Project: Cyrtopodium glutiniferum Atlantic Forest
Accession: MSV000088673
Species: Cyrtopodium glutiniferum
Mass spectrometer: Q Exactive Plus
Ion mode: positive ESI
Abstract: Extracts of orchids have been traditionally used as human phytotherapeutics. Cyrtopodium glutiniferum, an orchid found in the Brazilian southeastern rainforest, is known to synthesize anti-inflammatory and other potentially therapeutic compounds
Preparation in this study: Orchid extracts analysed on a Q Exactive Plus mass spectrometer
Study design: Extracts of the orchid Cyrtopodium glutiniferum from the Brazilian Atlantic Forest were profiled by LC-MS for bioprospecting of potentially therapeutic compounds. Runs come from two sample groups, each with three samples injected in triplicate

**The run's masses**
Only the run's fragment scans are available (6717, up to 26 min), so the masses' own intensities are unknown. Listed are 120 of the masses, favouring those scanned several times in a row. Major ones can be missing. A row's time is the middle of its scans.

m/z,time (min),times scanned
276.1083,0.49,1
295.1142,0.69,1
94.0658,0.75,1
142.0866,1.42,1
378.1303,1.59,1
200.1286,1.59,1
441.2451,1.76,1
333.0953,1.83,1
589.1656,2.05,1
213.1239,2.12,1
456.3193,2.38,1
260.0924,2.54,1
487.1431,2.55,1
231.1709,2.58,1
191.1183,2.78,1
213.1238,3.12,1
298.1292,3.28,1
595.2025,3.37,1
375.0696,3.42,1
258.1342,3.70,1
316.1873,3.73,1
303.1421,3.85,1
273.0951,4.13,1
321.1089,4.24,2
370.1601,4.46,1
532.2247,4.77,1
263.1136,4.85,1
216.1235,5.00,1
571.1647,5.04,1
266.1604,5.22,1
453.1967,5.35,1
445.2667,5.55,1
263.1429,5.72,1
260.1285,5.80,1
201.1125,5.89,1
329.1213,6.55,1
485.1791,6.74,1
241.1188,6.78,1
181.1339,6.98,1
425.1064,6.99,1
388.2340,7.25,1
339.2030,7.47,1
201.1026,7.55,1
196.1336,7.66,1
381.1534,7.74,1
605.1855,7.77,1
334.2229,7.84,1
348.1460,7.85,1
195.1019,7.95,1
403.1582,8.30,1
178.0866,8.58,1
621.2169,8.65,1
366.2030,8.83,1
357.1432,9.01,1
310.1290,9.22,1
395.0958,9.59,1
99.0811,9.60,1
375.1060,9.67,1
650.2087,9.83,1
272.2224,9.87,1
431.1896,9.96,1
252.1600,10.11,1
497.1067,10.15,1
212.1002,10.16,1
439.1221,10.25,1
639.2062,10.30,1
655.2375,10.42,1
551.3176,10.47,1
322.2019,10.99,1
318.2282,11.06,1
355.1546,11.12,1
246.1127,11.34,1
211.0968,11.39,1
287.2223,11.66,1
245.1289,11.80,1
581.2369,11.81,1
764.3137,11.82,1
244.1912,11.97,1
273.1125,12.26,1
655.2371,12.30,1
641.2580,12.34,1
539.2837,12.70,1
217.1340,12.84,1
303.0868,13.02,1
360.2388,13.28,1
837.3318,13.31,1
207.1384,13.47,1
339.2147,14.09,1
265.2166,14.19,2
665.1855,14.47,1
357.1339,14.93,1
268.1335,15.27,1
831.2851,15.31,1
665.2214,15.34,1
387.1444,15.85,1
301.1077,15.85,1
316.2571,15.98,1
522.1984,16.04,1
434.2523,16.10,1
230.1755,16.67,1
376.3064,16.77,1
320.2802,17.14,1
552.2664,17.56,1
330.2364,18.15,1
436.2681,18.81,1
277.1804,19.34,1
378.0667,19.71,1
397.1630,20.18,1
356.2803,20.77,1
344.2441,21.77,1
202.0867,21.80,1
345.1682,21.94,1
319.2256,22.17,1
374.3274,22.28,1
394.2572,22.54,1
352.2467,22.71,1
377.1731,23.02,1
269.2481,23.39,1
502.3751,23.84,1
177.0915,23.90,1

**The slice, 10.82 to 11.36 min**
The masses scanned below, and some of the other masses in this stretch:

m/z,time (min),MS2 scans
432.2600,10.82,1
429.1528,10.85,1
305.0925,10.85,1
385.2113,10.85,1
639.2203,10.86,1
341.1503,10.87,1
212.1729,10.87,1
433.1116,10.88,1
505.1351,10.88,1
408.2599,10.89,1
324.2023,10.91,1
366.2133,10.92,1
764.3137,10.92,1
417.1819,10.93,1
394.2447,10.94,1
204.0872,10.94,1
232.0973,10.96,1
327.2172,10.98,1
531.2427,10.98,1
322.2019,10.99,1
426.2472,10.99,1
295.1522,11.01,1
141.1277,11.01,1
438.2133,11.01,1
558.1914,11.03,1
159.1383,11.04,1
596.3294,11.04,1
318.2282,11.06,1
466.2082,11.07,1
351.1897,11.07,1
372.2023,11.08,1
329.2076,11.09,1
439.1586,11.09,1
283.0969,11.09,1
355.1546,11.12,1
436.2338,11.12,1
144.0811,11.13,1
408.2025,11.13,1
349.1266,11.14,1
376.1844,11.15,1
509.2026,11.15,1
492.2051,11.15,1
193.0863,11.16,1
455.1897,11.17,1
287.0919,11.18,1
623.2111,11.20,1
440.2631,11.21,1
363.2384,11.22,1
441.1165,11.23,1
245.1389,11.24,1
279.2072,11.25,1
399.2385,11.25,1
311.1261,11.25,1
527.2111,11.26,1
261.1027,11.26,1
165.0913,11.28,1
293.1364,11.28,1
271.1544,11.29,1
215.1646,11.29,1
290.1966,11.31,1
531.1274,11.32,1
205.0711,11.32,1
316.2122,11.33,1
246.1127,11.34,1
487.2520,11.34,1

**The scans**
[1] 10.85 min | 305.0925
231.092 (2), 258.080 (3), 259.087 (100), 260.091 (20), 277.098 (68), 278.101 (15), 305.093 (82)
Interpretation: Likely formula C18H12N2O3 ([M+H]+, ion C18H13N2O3+). (p = 0.98).
Peak formulas, by exact mass: 305.093 precursor; 277.098 C17H13N2O2+ loss of CO; 259.087 C17H11N2O+ loss of CH2O2
Ranked candidates for C18H12N2O3 [M+H]+: O=C(O)c1cc2c([nH]c3ccccc32)c(-c2ccc(O)cc2)n1 (0.47); O=C(O)c1cc2c([nH]c3ccccc32)c(-c2cccc(O)c2)n1 (0.13); 6-phenoxy-9H-pyrido[3,4-b]indole-3-carboxylic acid, O=C(O)c1cc2c(cn1)[nH]c1ccc(Oc3ccccc3)cc12 (0.05); not listed (0.35)

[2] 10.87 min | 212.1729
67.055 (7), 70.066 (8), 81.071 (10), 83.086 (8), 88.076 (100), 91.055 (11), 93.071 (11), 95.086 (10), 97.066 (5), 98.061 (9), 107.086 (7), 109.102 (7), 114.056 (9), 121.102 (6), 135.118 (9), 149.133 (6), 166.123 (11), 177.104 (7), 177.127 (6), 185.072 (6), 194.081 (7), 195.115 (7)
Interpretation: Ion formula probably C13H23O2+. What was isolated is the M+1 isotope of that ion.

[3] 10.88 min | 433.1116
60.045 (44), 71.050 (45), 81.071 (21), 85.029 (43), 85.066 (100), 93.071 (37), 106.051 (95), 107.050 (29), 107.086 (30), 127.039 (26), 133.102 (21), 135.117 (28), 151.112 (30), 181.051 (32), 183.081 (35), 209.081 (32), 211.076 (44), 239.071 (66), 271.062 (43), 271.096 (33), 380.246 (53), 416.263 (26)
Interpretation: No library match. No confident formula. Low-mass fragments fit 151.112 C10H15O+, 135.117 C10H15+, 133.102 C10H13+, 127.039 C6H7O3+, 107.086 C8H11+, 107.050 C7H7O+, 106.051 C3H8NO3+, 93.071 C7H9+, 85.066 C5H9O+, 85.029 C4H5O2+, 81.071 C6H9+, 71.050 C4H7O+.

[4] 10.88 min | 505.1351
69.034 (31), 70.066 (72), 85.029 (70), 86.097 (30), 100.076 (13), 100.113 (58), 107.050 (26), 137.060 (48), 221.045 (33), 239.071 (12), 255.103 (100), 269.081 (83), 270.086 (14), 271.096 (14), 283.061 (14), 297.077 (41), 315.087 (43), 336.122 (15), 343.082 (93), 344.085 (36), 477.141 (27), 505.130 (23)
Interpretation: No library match. No confident formula. Losses from the precursor: CO to 477.141. Low-mass fragments fit 107.050 C7H7O+, 100.113 C6H14N+, 100.076 C5H10NO+, 86.097 C5H12N+, 85.029 C4H5O2+, 69.034 C4H5O+.

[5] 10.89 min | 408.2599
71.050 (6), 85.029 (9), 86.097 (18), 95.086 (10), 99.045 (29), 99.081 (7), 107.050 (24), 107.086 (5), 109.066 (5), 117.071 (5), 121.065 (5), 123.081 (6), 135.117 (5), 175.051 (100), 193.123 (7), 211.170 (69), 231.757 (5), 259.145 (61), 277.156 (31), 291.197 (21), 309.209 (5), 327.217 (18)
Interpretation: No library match. No confident formula. Low-mass fragments fit 123.081 C8H11O+, 121.065 C8H9O+, 107.050 C7H7O+, 99.081 C6H11O+, 99.045 C5H7O2+, 95.086 C7H11+, 86.097 C5H12N+, 85.029 C4H5O2+, 71.050 C4H7O+.

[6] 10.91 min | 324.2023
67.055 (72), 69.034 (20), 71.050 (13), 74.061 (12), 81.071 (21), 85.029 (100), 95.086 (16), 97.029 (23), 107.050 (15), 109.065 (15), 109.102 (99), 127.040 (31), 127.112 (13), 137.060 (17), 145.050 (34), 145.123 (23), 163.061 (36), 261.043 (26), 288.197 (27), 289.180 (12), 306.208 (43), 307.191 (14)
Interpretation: Likely formula C14H26O7 ([M+NH4]+, ion C14H30NO7+). (p = 0.96).
Peak formulas, by exact mass: 163.061 C6H11O5+ loss of C8H19NO2; 145.123 C8H17O2+ loss of C6H13NO5; 145.050 C6H9O4+; 137.060 C8H9O2+; 127.112 C8H15O+ loss of C6H15NO6; 127.040 C6H7O3+; 109.102 C8H13+; 109.065 C7H9O+; 107.050 C7H7O+; 97.029 C5H5O2+; 95.086 C7H11+; 85.029 C4H5O2+; 81.071 C6H9+; 71.050 C4H7O+; 69.034 C4H5O+; 67.055 C5H7+

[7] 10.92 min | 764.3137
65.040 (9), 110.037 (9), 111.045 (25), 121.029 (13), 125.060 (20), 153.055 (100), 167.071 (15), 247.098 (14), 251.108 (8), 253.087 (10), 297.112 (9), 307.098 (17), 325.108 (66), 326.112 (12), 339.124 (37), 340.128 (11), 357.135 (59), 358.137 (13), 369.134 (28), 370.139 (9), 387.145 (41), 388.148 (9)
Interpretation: Likely formula C37H46O16 ([M+NH4]+, ion C37H50NO16+). (p = 0.95).
Peak formulas, by exact mass: 369.134 C21H21O6+; 357.135 C20H21O6+; 339.124 C20H19O5+; 325.108 C19H17O5+; 307.098 C19H15O4+; 253.087 C16H13O3+; 251.108 C17H15O2+; 247.098 C14H15O4+; 167.071 C9H11O3+; 153.055 C8H9O3+; 125.060 C7H9O2+; 121.029 C7H5O2+; 111.045 C6H7O2+; 65.040 C5H5+

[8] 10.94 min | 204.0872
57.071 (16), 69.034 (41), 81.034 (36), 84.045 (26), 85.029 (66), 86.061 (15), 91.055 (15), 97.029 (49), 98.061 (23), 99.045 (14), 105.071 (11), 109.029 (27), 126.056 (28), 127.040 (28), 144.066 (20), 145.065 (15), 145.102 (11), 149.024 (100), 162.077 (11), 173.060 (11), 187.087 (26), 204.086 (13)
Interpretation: The ion is C8H14NO5+. (p = 0.99).
Peak formulas, by exact mass: 204.086 precursor; 162.077 C6H12NO4+ loss of C2H2O; 144.066 C6H10NO3+ loss of C2H4O2; 127.040 C6H7O3+ loss of C2H7NO2; 126.056 C6H8NO2+ loss of C2H6O3; 109.029 C6H5O2+; 99.045 C5H7O2+ loss of C3H7NO3; 98.061 C5H8NO+ loss of C3H6O4; 97.029 C5H5O2+ loss of C3H9NO3; 91.055 C7H7+; 86.061 C4H8NO+ loss of C4H6O4; 85.029 C4H5O2+ loss of C4H9NO3; 84.045 C4H6NO+ loss of C4H8O4; 81.034 C5H5O+ loss of C3H9NO4; 69.034 C4H5O+ loss of C4H9NO4; 57.071 C4H9+ loss of C4H5NO5

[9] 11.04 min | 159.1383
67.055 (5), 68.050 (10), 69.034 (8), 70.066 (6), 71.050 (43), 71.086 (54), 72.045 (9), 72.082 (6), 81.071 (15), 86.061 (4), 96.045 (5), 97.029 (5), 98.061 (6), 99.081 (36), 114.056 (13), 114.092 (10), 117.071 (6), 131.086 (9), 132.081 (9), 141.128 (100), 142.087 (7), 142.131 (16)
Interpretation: Likely formula C9H18O2 ([M+H]+, ion C9H19O2+). (p = 0.98).
Peak formulas, by exact mass: 141.128 C9H17O+ loss of H2O; 99.081 C6H11O+ loss of C3H8O; 81.071 C6H9+; 71.086 C5H11+ loss of C4H8O2; 71.050 C4H7O+ loss of C5H12O; 69.034 C4H5O+; 67.055 C5H7+
Ranked candidates for C9H18O2 [M+H]+: 1-hydroxynonan-4-one, CCCCCC(=O)CCCO (0.19); not listed (0.81)

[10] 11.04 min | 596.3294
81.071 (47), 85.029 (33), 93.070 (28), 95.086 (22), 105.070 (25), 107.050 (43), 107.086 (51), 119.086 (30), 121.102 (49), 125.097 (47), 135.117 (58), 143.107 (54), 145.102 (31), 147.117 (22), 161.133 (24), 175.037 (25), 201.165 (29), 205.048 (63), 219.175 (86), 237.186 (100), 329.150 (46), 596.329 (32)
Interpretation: The ion is C27H50NO13+. (p = 1.00).
Peak formulas, by exact mass: 596.329 precursor; 329.150 C15H23NO7+•; 237.186 C15H25O2+; 219.175 C15H23O+; 201.165 C15H21+; 161.133 C12H17+; 147.117 C11H15+; 145.102 C11H13+; 143.107 C8H15O2+; 135.117 C10H15+; 125.097 C8H13O+; 121.102 C9H13+; 119.086 C9H11+; 107.086 C8H11+; 107.050 C7H7O+; 105.070 C8H9+; 95.086 C7H11+; 93.070 C7H9+; 85.029 C4H5O2+; 81.071 C6H9+

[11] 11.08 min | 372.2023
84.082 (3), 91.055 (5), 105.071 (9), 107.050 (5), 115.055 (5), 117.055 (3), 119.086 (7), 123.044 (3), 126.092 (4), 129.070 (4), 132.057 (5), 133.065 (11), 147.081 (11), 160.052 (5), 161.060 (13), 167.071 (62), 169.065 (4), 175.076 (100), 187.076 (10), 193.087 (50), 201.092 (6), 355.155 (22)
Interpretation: Likely formula C18H26O7 ([M+NH4]+, ion C18H30NO7+). (p = 0.91).
Peak formulas, by exact mass: 201.092 C13H13O2+; 193.087 C11H13O3+ loss of C7H17NO4; 187.076 C12H11O2+; 175.076 C11H11O2+; 167.071 C9H11O3+; 161.060 C10H9O2+; 147.081 C10H11O+; 133.065 C9H9O+; 119.086 C9H11+; 115.055 C9H7+; 107.050 C7H7O+; 105.071 C8H9+; 91.055 C7H7+

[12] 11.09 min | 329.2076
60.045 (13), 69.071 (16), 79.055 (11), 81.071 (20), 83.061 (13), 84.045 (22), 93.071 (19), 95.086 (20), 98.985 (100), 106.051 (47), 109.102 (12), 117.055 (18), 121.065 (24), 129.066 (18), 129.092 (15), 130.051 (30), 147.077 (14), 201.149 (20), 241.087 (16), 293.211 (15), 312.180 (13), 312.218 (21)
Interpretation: Likely formula C16H28N2O5 ([M+H]+, ion C16H29N2O5+). (p = 0.90). Likely class: Carboxylic acids and derivatives. This ion alone may not settle the call.
Peak formulas, by exact mass: 201.149 C11H21O3+ loss of C5H8N2O2; 147.077 C5H11N2O3+ loss of C11H18O2; 130.051 C5H8NO3+ loss of C11H21NO2; 129.092 C7H13O2+; 129.066 C5H9N2O2+; 121.065 C8H9O+; 117.055 C5H9O3+; 109.102 C8H13+; 106.051 C3H8NO3+; 95.086 C7H11+; 93.071 C7H9+; 84.045 C4H6NO+; 83.061 C4H7N2+; 81.071 C6H9+; 79.055 C6H7+; 69.071 C5H9+; 60.045 C2H6NO+

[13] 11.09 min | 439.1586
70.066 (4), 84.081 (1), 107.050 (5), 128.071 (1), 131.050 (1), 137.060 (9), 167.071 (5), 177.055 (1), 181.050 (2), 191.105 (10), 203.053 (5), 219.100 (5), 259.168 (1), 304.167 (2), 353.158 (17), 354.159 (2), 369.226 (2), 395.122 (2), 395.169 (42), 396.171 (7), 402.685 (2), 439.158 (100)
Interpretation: Likely formula C19H28O10 ([M+Na]+, ion C19H28NaO10+). (p = 0.91).
Peak formulas, by exact mass: 439.158 precursor; 395.169 C18H28NaO8+ loss of CO2; 353.158 C16H26NaO7+ loss of C3H2O3; 219.100 C11H16NaO3+; 203.053 C6H12NaO6+; 191.105 C10H16NaO2+; 181.050 C9H9O4+; 167.071 C9H11O3+; 137.060 C8H9O2+; 107.050 C7H7O+

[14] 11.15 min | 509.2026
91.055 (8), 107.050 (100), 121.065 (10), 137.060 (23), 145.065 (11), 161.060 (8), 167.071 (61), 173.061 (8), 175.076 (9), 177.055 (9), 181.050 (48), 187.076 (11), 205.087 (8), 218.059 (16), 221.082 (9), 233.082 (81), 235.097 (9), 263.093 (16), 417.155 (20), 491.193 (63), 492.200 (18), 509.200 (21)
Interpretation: Likely formula C25H32O11 ([M+H]+, ion C25H33O11+). (p = 0.98).
Peak formulas, by exact mass: 509.200 precursor; 491.193 C25H31O10+ loss of H2O; 263.093 C14H15O5+; 233.082 C13H13O4+; 221.082 C12H13O4+; 218.059 C12H10O4+•; 205.087 C12H13O3+; 187.076 C12H11O2+; 181.050 C9H9O4+; 177.055 C10H9O3+; 175.076 C11H11O2+; 173.061 C11H9O2+; 167.071 C9H11O3+; 161.060 C10H9O2+; 145.065 C10H9O+; 137.060 C8H9O2+; 121.065 C8H9O+; 107.050 C7H7O+; 91.055 C7H7+

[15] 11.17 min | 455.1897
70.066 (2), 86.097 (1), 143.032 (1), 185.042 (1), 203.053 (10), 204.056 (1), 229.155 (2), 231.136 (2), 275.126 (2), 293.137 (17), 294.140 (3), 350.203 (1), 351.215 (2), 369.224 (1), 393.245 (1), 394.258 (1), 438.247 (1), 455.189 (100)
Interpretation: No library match. No confident formula. Losses from the precursor: C6H10O5 to 293.137. Low-mass fragments fit 86.097 C5H12N+, 70.066 C4H8N+.

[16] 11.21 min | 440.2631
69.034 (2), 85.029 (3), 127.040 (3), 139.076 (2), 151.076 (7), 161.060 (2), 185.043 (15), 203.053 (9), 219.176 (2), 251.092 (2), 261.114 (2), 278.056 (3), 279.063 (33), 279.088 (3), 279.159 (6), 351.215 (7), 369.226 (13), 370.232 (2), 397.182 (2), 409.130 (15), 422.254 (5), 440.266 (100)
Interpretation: Ion formula probably C21H39NNaO7+. This ion alone may not settle the call.

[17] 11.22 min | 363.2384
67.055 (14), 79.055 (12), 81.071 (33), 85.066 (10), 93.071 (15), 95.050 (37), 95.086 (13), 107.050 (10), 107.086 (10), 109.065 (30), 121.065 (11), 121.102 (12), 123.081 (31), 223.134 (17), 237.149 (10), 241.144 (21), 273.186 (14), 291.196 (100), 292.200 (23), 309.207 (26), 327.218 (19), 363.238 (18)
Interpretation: Likely formula C18H34O7 ([M+H]+, ion C18H35O7+). (p = 0.93).
Peak formulas, by exact mass: 363.238 precursor; 327.218 C18H31O5+ loss of 2 H2O; 309.207 C18H29O4+ loss of 3 H2O; 291.196 C18H27O3+; 273.186 C18H25O2+; 123.081 C8H11O+; 121.102 C9H13+; 121.065 C8H9O+; 109.065 C7H9O+; 107.086 C8H11+; 107.050 C7H7O+; 95.086 C7H11+; 95.050 C6H7O+; 93.071 C7H9+; 85.066 C5H9O+; 81.071 C6H9+; 79.055 C6H7+; 67.055 C5H7+

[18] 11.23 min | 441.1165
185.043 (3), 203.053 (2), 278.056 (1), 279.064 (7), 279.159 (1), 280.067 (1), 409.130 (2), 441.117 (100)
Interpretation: Likely formula C21H22O9 ([M+Na]+, ion C21H22NaO9+). (p = 0.98).
Peak formulas, by exact mass: 441.117 precursor; 279.064 C15H12NaO4+ loss of C6H10O5; 278.056 C15H11NaO4+•; 203.053 C6H12NaO6+; 185.043 C6H10NaO5+
Ranked candidates for C21H22O9 [M+Na]+: Liquiritin, O=C1CC(c2ccc(OC3OC(CO)C(O)C(O)C3O)cc2)Oc2cc(O)ccc21 (0.19); O=C(OC1OC(CO)C(O)C(O)C1O)c1c(O)cc(O)cc1C=Cc1ccccc1 (0.04); not listed (0.77)

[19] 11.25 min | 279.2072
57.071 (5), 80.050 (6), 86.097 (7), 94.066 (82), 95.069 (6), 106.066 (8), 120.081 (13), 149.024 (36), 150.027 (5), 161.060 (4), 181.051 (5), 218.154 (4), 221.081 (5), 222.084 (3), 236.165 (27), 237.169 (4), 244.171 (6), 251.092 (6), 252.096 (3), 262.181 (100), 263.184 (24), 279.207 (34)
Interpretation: The ion is C16H27N2O2+. (p = 0.99).
Peak formulas, by exact mass: 279.207 precursor; 262.181 C16H24NO2+ loss of NH3; 244.171 C16H22NO+ loss of H2O + NH3; 236.165 C14H22NO2+ loss of C2H5N; 120.081 C8H10N+ loss of C8H17NO2; 106.066 C7H8N+ loss of C9H19NO2; 94.066 C6H8N+ loss of C10H19NO2; 86.097 C5H12N+ loss of C11H15NO2; 80.050 C5H6N+ loss of C11H21NO2; 57.071 C4H9+

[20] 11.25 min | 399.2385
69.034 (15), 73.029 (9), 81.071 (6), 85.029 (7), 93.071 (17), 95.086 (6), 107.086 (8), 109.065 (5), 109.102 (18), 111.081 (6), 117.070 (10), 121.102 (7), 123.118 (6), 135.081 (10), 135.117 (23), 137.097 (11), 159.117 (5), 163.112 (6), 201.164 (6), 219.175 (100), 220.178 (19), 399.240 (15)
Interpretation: Likely formula C21H34O7 ([M+H]+, ion C21H35O7+). (p = 0.98). Likely class: Prenol lipids.
Peak formulas, by exact mass: 399.240 precursor; 219.175 C15H23O+ loss of C6H12O6; 201.164 C15H21+ loss of C6H14O7; 163.112 C11H15O+; 159.117 C12H15+; 137.097 C9H13O+; 135.117 C10H15+; 135.081 C9H11O+; 123.118 C9H15+; 121.102 C9H13+; 117.070 C9H9+; 111.081 C7H11O+; 109.102 C8H13+; 109.065 C7H9O+; 107.086 C8H11+; 95.086 C7H11+; 93.071 C7H9+; 85.029 C4H5O2+; 81.071 C6H9+; 73.029 C3H5O2+; 69.034 C4H5O+

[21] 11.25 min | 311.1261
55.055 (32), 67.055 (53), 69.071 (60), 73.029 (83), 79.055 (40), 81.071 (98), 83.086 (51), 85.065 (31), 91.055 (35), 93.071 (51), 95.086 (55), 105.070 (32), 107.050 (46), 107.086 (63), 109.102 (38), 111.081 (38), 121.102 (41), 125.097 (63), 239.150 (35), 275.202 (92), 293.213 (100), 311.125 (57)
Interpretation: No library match. No confident formula. Low-mass fragments fit 125.097 C8H13O+, 121.102 C9H13+, 111.081 C7H11O+, 109.102 C8H13+, 107.086 C8H11+, 107.050 C7H7O+, 105.070 C8H9+, 95.086 C7H11+, 93.071 C7H9+, 91.055 C7H7+, 85.065 C5H9O+, 83.086 C6H11+, 81.071 C6H9+, 79.055 C6H7+, 73.029 C3H5O2+, 69.071 C5H9+, 67.055 C5H7+.

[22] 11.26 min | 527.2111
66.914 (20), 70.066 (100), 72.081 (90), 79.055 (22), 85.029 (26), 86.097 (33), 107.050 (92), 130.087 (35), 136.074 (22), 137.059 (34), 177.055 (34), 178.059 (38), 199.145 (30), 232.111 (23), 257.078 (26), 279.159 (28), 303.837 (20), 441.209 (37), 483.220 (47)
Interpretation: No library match. No confident formula. Low-mass fragments fit 130.087 C6H12NO2+, 107.050 C7H7O+, 86.097 C5H12N+, 85.029 C4H5O2+, 79.055 C6H7+, 72.081 C4H10N+, 70.066 C4H8N+.

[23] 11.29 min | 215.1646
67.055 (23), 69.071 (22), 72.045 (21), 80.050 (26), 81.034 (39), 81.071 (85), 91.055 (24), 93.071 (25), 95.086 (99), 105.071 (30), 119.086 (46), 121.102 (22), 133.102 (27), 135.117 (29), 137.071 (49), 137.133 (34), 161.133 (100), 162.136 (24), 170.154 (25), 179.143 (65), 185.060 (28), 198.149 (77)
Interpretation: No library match. No confident formula. Losses from the precursor: 2 H2O to 179.143, 3 H2O to 161.133. Low-mass fragments fit 137.133 C10H17+, 95.086 C7H11+, 81.071 C6H9+, 69.071 C5H9+.

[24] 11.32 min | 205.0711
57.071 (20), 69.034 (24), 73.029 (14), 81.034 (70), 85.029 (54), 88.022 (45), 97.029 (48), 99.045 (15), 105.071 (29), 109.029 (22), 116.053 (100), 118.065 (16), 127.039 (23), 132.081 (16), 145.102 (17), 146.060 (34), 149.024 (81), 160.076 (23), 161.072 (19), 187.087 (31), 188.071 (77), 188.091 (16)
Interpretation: The ion is C8H13O6+.

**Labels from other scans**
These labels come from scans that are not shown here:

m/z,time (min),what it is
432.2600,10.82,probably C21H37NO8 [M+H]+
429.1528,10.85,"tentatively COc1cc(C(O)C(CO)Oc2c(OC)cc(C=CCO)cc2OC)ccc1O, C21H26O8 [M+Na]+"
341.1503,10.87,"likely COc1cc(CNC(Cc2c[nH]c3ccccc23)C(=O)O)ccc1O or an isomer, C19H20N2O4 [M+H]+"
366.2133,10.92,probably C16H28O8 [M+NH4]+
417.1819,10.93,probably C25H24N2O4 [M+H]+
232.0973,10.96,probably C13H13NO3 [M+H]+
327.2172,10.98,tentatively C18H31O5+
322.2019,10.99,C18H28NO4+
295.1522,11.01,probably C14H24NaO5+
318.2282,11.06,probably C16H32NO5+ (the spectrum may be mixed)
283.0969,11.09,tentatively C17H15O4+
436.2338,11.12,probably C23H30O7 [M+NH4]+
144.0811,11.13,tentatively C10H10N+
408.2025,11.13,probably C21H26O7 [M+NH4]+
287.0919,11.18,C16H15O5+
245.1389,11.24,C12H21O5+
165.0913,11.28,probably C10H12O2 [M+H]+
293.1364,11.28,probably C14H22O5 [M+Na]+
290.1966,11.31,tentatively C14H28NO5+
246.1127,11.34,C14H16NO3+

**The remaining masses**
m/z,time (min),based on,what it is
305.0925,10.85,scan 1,probably C18H12N2O3 [M+H]+
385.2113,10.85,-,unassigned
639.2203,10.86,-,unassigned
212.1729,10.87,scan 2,perhaps an isotope peak of C13H23O2+
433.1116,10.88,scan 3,unassigned
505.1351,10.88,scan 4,unassigned
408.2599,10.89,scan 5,unassigned
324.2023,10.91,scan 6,probably C14H26O7 [M+NH4]+
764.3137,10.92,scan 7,probably C37H46O16 [M+NH4]+
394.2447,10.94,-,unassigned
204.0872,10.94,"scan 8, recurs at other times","C8H14NO5+ (perhaps background, or a peak's tail)"
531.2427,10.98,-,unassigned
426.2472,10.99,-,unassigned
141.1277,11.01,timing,probably [M+H-H2O]+ of the molecule that gives 159.1383 (C9H18O2)
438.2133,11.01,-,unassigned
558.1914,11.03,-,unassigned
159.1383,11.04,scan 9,probably C9H18O2 [M+H]+
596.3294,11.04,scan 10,C27H50NO13+
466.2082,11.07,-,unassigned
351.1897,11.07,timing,probably [M+Na]+ of the molecule that gives 329.2076 (C16H28N2O5)
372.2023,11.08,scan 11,probably C18H26O7 [M+NH4]+
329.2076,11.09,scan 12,probably C16H28N2O5 [M+H]+
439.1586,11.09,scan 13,probably C19H28O10 [M+Na]+
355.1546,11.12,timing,probably [M+H-2H2O]+ of the molecule that gives 408.2025 (C21H26O7)
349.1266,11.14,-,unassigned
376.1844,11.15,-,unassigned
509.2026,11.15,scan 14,probably C25H32O11 [M+H]+
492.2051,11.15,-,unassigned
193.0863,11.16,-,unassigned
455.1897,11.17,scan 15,unassigned
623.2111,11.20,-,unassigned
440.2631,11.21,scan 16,tentatively C21H39NNaO7+
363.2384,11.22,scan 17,probably C18H34O7 [M+H]+
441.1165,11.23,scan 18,probably C21H22O9 [M+Na]+
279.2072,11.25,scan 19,C16H27N2O2+
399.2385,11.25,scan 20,probably C21H34O7 [M+H]+
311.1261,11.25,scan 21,unassigned
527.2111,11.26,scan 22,unassigned
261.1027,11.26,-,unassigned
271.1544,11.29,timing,probably [M+H]+ of the molecule that gives 293.1364 (C14H22O5)
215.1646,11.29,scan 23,unassigned
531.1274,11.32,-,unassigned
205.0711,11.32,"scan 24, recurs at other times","probably C8H13O6+ (perhaps background, or a peak's tail)"
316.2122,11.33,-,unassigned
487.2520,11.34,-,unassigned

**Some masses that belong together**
- At 11.04 min, 2 masses probably come from one molecule, C9H18O2: 159.1383 [M+H]+ and 141.1277 [M+H-H2O]+.
- At 11.09 min, 2 masses probably come from one molecule, C16H28N2O5: 329.2076 [M+H]+ and 351.1897 [M+Na]+.
- At 11.13 min, 2 masses probably come from one molecule, C21H26O7: 408.2025 [M+NH4]+ and 355.1546 [M+H-2H2O]+.
- At 11.28 min, 2 masses probably come from one molecule, C14H22O5: 293.1364 [M+Na]+ and 271.1544 [M+H]+.